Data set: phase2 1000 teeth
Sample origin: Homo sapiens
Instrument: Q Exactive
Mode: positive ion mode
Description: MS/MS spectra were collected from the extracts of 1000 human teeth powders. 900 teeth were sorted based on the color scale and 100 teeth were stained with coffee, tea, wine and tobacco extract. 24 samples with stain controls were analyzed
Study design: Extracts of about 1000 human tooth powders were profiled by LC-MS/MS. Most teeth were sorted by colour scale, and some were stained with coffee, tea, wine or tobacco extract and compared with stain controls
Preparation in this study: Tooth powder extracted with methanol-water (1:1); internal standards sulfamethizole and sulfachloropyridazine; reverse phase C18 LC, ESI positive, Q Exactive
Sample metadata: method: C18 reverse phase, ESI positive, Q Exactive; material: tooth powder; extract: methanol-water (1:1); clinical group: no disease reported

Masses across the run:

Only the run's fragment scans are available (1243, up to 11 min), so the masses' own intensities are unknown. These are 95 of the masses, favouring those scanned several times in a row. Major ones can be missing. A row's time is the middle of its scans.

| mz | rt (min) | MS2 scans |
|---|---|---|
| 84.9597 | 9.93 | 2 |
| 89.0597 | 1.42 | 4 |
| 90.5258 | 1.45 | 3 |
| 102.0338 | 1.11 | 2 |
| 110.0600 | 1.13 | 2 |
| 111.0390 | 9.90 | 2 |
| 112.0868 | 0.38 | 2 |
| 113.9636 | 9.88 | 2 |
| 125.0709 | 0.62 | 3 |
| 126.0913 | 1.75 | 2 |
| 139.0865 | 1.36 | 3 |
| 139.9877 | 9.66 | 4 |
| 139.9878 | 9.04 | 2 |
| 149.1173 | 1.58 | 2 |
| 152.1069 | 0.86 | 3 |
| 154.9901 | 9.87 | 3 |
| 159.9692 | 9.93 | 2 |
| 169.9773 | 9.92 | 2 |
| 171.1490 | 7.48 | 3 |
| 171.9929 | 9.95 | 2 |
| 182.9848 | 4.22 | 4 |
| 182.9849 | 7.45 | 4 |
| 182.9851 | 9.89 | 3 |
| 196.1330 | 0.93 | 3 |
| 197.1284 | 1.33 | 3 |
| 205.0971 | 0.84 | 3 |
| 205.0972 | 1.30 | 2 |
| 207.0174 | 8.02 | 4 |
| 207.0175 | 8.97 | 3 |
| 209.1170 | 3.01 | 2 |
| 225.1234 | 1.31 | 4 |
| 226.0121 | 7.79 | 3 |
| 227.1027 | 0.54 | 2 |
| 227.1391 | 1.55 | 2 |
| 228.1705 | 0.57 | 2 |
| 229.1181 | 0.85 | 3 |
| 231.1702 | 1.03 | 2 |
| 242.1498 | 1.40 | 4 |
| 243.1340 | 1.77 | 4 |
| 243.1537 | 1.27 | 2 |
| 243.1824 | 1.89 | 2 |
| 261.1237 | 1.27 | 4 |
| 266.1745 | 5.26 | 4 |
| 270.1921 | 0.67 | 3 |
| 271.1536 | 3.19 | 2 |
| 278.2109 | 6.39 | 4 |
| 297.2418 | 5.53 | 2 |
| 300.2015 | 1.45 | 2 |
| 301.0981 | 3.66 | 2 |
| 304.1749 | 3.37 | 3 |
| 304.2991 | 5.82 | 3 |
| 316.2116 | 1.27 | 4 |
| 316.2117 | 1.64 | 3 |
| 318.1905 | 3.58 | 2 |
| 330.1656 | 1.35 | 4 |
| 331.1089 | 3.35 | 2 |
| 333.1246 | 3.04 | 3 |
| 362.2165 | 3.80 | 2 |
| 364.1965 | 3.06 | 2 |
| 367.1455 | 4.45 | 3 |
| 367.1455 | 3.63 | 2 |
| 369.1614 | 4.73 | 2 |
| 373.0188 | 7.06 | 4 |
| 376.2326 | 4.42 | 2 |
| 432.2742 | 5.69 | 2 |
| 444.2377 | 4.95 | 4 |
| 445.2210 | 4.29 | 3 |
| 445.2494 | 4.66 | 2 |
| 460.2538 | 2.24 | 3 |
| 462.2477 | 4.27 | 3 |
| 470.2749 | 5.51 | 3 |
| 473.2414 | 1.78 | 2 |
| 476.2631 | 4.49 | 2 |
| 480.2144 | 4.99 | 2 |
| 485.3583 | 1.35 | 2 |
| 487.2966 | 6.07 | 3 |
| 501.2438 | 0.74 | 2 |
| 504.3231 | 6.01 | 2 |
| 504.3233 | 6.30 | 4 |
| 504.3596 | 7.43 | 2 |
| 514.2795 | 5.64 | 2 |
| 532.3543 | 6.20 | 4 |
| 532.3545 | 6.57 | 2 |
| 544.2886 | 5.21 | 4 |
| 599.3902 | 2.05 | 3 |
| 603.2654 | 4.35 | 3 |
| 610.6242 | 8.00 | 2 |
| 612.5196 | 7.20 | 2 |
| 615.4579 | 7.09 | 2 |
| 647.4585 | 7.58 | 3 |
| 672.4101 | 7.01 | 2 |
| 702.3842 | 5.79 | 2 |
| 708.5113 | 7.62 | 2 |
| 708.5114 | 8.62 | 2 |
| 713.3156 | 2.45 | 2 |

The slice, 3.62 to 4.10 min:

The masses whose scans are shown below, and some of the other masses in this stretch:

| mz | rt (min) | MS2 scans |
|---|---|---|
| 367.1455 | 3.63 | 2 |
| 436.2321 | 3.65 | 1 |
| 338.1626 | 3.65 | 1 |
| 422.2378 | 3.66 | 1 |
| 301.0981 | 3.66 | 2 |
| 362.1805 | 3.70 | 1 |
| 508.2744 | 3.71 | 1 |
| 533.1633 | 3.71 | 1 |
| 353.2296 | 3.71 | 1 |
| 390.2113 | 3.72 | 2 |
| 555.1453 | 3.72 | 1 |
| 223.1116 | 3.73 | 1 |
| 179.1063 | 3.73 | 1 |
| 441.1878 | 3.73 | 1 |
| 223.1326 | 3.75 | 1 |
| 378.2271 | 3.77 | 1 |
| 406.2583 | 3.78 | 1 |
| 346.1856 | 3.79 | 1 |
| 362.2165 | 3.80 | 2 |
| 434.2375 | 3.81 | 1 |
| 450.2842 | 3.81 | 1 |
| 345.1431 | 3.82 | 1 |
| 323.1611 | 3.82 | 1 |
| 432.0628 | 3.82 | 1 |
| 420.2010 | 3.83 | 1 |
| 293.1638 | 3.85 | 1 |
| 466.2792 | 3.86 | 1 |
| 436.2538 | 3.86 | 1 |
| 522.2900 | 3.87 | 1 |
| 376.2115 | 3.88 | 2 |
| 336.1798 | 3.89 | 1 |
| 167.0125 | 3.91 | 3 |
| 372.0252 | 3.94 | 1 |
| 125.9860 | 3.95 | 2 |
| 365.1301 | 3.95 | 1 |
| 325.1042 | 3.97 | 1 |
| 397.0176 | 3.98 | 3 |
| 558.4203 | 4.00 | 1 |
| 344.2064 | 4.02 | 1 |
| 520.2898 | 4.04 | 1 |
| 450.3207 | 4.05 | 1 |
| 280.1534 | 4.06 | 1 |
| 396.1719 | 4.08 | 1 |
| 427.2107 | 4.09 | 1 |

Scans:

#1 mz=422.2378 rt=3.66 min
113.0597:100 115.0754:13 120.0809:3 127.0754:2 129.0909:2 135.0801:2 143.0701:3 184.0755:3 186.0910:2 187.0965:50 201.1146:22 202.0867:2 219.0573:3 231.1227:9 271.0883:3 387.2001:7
Ion formula probably C19H36NO9+.
Peak assignments:
m/z 113.0597 C6H9O2+
m/z 115.0754 C6H11O2+
m/z 187.0965 C9H15O4+
m/z 201.1146 C13H15NO+•
m/z 231.1227 C11H19O5+
m/z 387.2001 C19H31O8+

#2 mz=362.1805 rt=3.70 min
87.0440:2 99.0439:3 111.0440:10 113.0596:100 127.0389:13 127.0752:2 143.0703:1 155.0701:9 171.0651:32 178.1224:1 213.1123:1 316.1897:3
Ion C16H28NO8+, likely [M+NH4]+ of C16H24O8; structure open. Class: Carboxylic acids and derivatives.
Peak assignments:
m/z 111.0440 C6H7O2+
m/z 113.0596 C6H9O2+
m/z 127.0389 C6H7O3+
m/z 155.0701 C8H11O3+
m/z 171.0651 C8H11O4+

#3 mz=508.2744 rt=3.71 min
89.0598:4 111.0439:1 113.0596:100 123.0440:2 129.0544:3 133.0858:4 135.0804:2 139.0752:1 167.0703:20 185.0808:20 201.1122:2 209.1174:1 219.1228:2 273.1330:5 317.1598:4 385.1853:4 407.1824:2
Ion C23H42NO11+, likely [M+NH4]+ of C23H38O11; structure open.
Peak assignments:
m/z 113.0596 C6H9O2+
m/z 167.0703 C9H11O3+
m/z 185.0808 C9H13O4+
m/z 273.1330 C13H21O6+
m/z 317.1598 C15H25O7+

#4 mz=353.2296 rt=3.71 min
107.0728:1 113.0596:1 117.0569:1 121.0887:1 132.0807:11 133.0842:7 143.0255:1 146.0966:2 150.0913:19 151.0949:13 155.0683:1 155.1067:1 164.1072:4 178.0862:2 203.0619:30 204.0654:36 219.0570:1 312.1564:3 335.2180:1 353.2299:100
Ion formula probably C20H33O5+. This scan alone may not settle the call. Much of the strong signal is not assigned to this ion.

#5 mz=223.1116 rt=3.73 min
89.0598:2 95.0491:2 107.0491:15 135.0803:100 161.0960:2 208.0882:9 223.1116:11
Ion formula probably C16H15O+.
Peak assignments:
m/z 107.0491 C7H7O+
m/z 135.0803 C9H11O+
m/z 223.1116 precursor

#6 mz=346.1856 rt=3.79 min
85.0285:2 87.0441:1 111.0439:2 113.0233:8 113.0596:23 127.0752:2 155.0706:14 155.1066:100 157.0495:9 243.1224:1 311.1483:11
Ion C16H28NO7+, likely [M+NH4]+ of C16H24O7; structure open.
Peak assignments:
m/z 113.0233 C5H5O3+
m/z 113.0596 C6H9O2+
m/z 155.0706 C8H11O3+
m/z 155.1066 C9H15O2+
m/z 157.0495 C7H9O4+
m/z 311.1483 C16H23O6+

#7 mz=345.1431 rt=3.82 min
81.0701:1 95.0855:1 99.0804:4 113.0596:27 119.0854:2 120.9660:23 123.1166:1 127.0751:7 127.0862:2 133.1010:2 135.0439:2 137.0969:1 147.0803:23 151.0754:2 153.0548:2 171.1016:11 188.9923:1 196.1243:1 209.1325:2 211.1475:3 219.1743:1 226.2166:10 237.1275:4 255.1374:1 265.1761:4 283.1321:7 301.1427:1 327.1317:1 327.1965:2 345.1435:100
Ion C14H27NaO6P+, likely [M+Na]+ of C14H27O6P; structure open. Class: Organic phosphoric acids and derivatives. Another ion of the same compound would help confirm this.
Peak assignments:
m/z 99.0804 C6H11O+
m/z 113.0596 C6H9O2+
m/z 119.0854 C9H11+
m/z 127.0751 C7H11O2+
m/z 133.1010 C10H13+
m/z 135.0439 C8H7O2+
m/z 147.0803 C10H11O+
m/z 151.0754 C9H11O2+
m/z 153.0548 C8H9O3+
m/z 171.1016 C9H15O3+
m/z 265.1761 C14H26NaO3+
m/z 327.1317 C14H25NaO5P+
m/z 345.1435 precursor

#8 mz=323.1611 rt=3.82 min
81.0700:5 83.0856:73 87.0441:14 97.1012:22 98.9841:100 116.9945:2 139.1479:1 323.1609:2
Comes out with scan 7, and the two masses fit one molecule, C14H27O6P, as [M+Na]+ there and [M+H]+ here. That would make the ion C14H28O6P+.
Peak assignments:
m/z 81.0700 C6H9+
m/z 83.0856 C6H11+
m/z 87.0441 C4H7O2+
m/z 97.1012 C7H13+
m/z 98.9841 H4O4P+
m/z 323.1609 precursor
Structure candidates for C14H27O6P [M+H]+, most likely first:
10-Methacryloyloxydecyl dihydrogen phosphate, C=C(C)C(=O)OCCCCCCCCCCOP(=O)(O)O: 0.46
10-phosphonooxydecyl but-2-enoate, CC=CC(=O)OCCCCCCCCCCOP(=O)(O)O: 0.10
2-phosphonooxydecyl 2-methylprop-2-enoate, C=C(C)C(=O)OCC(CCCCCCCC)OP(=O)(O)O: 0.03
none of these: 0.41

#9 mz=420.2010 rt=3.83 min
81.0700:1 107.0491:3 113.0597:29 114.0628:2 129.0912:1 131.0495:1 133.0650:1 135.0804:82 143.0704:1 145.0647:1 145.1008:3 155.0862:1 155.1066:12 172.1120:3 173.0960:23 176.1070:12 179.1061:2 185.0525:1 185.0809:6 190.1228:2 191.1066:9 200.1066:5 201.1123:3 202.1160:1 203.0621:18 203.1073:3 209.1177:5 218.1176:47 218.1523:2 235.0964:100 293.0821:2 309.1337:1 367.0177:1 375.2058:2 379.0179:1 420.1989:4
Ion formula C22H30NO7+; adduct and structure open. Class: Benzene and substituted derivatives.
Peak assignments:
m/z 113.0597 C6H9O2+
m/z 135.0804 C9H11O+
m/z 155.1066 C9H15O2+
m/z 173.0960 C12H13O+
m/z 176.1070 C11H14NO+
m/z 185.0809 C9H13O4+
m/z 191.1066 C12H15O2+
m/z 200.1066 C13H14NO+
m/z 209.1177 C12H17O3+
m/z 218.1176 C13H16NO2+
m/z 235.0964 C13H15O4+
m/z 420.1989 precursor

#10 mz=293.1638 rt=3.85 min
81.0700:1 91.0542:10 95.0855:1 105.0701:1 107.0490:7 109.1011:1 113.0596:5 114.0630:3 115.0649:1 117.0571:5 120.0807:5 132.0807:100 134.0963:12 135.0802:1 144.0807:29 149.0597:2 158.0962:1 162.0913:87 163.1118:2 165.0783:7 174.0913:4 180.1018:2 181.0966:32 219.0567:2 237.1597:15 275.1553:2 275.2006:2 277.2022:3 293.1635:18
Ion formula C19H21N2O+; adduct and structure open.
Peak assignments:
m/z 91.0542 C7H7+
m/z 107.0490 C7H7O+
m/z 120.0807 C8H10N+
m/z 132.0807 C9H10N+
m/z 134.0963 C9H12N+
m/z 144.0807 C10H10N+
m/z 162.0913 C10H12NO+
m/z 293.1635 precursor

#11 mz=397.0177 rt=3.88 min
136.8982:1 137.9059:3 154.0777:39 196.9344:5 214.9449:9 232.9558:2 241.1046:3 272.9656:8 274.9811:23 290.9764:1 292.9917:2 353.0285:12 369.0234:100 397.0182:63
Mass differences fit CO to 369.0234, CO2 to 353.0285. Tentative formulas, best first: C19H14BrN2O3+ 0.14. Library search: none.

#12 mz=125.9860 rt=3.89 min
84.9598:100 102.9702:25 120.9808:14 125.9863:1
Reads as calcium adduct ion (CaC3H4NO2+).

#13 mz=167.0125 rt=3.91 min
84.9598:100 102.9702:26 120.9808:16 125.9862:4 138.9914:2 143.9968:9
Reads as inorganic or metal-containing ion.

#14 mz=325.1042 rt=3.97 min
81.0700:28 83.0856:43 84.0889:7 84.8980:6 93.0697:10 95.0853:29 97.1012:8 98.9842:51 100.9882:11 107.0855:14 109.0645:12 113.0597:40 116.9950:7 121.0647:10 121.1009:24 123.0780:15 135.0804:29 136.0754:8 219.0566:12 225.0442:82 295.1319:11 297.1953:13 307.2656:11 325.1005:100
Ion formula probably C17H18NaO5+. This scan alone may not settle the call.
Peak assignments:
m/z 81.0700 C6H9+
m/z 83.0856 C6H11+
m/z 93.0697 C7H9+
m/z 95.0853 C7H11+
m/z 97.1012 C7H13+
m/z 107.0855 C8H11+
m/z 109.0645 C7H9O+
m/z 113.0597 C6H9O2+
m/z 121.0647 C8H9O+
m/z 121.1009 C9H13+
m/z 123.0780 C6H12NaO+
m/z 135.0804 C9H11O+
Structure candidates for C17H18O5 [M+Na]+, most likely first:
2',4'-Dihydroxy-4,6'-dimethoxydihydrochalcone, COc1ccc(CCC(=O)c2c(O)cc(O)cc2OC)cc1: 0.16
4,4'-Dihydroxy-2,6-dimethoxydihydrochalcone, COc1cc(O)cc(OC)c1CCC(=O)c1ccc(O)cc1: 0.05
Dihydroflavokawain C, COc1cc(O)c(C(=O)CCc2ccc(O)cc2)c(OC)c1: 0.04
COc1cc(O)c(CCC(=O)c2ccc(O)cc2)c(OC)c1: 0.03
none of these: 0.72

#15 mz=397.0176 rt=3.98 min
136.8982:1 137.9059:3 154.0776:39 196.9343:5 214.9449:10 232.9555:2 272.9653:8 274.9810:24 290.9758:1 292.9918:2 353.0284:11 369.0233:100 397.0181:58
Mass differences fit CO to 369.0233, CO2 to 353.0284. Tentative formulas, best first: C19H14BrN2O3+ 0.12. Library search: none.

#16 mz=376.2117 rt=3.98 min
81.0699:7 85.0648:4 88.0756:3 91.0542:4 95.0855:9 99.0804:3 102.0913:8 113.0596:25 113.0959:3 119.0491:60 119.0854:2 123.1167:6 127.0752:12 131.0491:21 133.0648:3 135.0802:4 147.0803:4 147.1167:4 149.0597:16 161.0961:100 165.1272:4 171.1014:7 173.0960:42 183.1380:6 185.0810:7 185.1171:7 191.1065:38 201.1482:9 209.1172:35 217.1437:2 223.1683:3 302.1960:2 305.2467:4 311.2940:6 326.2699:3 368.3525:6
Tentatively Bisphenol A (2,3-dihydroxypropyl) glycidyl ether, CC(C)(c1ccc(OCC(O)CO)cc1)c1ccc(OCC2CO2)cc1 (C21H26O5, [M+NH4]+). Class: Benzene and substituted derivatives.
Peak assignments:
m/z 81.0699 C6H9+
m/z 85.0648 C5H9O+
m/z 95.0855 C7H11+
m/z 113.0596 C6H9O2+
m/z 119.0491 C8H7O+
m/z 123.1167 C9H15+
m/z 127.0752 C7H11O2+
m/z 131.0491 C9H7O+
m/z 135.0802 C9H11O+
m/z 147.0803 C10H11O+
m/z 149.0597 C9H9O2+
m/z 161.0961 C11H13O+
m/z 165.1272 C11H17O+
m/z 171.1014 C9H15O3+
m/z 173.0960 C12H13O+
m/z 183.1380 C11H19O2+
m/z 185.0810 C9H13O4+
m/z 185.1171 C10H17O3+
m/z 191.1065 C12H15O2+
m/z 201.1482 C11H21O3+
m/z 209.1172 C12H17O3+
Structure candidates for C21H26O5 [M+NH4]+, most likely first:
Bisphenol A (2,3-dihydroxypropyl) glycidyl ether, CC(C)(c1ccc(OCC(O)CO)cc1)c1ccc(OCC2CO2)cc1: 0.63
none of these: 0.37

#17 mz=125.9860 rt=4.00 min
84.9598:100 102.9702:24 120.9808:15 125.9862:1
Reads as calcium adduct ion (CaC3H4NO2+).

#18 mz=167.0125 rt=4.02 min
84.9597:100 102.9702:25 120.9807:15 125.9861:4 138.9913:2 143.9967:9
Reads as inorganic or metal-containing ion.

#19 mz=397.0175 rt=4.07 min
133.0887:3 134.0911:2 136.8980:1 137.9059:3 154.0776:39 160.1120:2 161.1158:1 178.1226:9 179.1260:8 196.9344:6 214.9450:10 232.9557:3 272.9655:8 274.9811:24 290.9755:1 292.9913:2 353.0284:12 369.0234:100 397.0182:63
Mass differences fit CO to 369.0234, CO2 to 353.0284. Formula: undetermined. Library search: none.

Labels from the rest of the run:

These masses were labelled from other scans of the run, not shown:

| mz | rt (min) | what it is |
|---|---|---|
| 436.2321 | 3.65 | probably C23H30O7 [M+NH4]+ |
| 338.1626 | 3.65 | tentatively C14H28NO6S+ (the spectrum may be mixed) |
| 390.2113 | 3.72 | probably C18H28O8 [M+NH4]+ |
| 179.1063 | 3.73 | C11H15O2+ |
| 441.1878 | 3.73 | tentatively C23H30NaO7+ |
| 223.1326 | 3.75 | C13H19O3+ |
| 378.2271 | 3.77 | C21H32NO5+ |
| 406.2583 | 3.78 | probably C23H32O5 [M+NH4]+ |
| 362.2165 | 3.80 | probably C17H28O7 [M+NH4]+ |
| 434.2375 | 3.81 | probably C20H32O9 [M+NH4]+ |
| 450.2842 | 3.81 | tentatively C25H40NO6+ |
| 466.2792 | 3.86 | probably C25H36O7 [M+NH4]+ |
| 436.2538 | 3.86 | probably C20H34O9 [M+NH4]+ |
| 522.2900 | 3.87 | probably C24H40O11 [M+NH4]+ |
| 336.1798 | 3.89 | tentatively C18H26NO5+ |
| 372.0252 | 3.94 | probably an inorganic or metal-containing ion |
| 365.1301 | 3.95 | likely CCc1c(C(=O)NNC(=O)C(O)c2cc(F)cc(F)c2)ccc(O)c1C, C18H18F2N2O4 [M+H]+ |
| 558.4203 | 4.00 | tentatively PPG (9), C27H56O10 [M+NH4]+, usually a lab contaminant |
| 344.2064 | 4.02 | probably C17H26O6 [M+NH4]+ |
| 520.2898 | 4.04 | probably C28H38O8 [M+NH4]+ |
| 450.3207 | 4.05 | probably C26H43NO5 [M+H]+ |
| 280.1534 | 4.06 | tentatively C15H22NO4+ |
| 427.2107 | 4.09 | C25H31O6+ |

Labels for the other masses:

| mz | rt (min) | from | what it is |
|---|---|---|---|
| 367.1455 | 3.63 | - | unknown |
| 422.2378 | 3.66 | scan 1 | tentatively C19H36NO9+ |
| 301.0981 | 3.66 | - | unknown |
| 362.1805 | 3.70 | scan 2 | probably C16H24O8 [M+NH4]+ |
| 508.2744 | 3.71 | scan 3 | probably C23H38O11 [M+NH4]+ |
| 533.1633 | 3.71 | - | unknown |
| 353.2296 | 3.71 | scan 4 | tentatively C20H33O5+ (the spectrum may be mixed) |
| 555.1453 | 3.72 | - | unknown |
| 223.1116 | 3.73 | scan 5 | tentatively C16H15O+ |
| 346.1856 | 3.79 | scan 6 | probably C16H24O7 [M+NH4]+ |
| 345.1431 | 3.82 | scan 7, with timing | probably [M+Na]+ of the molecule that gives 323.1611 (C14H27O6P) |
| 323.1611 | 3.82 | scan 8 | probably C14H27O6P [M+H]+ |
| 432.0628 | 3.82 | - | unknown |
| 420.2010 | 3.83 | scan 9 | C22H30NO7+ |
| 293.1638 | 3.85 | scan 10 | C19H21N2O+ |
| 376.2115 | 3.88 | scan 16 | tentatively Bisphenol A (2,3-dihydroxypropyl) glycidyl ether, C21H26O5 [M+NH4]+, usually a lab contaminant |
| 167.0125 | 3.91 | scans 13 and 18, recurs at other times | probably an inorganic or metal-containing ion (perhaps background, or a peak's tail) |
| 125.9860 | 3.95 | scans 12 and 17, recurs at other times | probably a calcium adduct ion (perhaps background, or a peak's tail) |
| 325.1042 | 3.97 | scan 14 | tentatively C17H18NaO5+ |
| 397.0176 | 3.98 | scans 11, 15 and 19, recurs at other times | unknown (perhaps background, or a peak's tail) |
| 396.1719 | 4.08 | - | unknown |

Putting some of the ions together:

- At 3.82 min, 2 masses probably come from one molecule, C14H27O6P: 323.1611 [M+H]+ and 345.1431 [M+Na]+.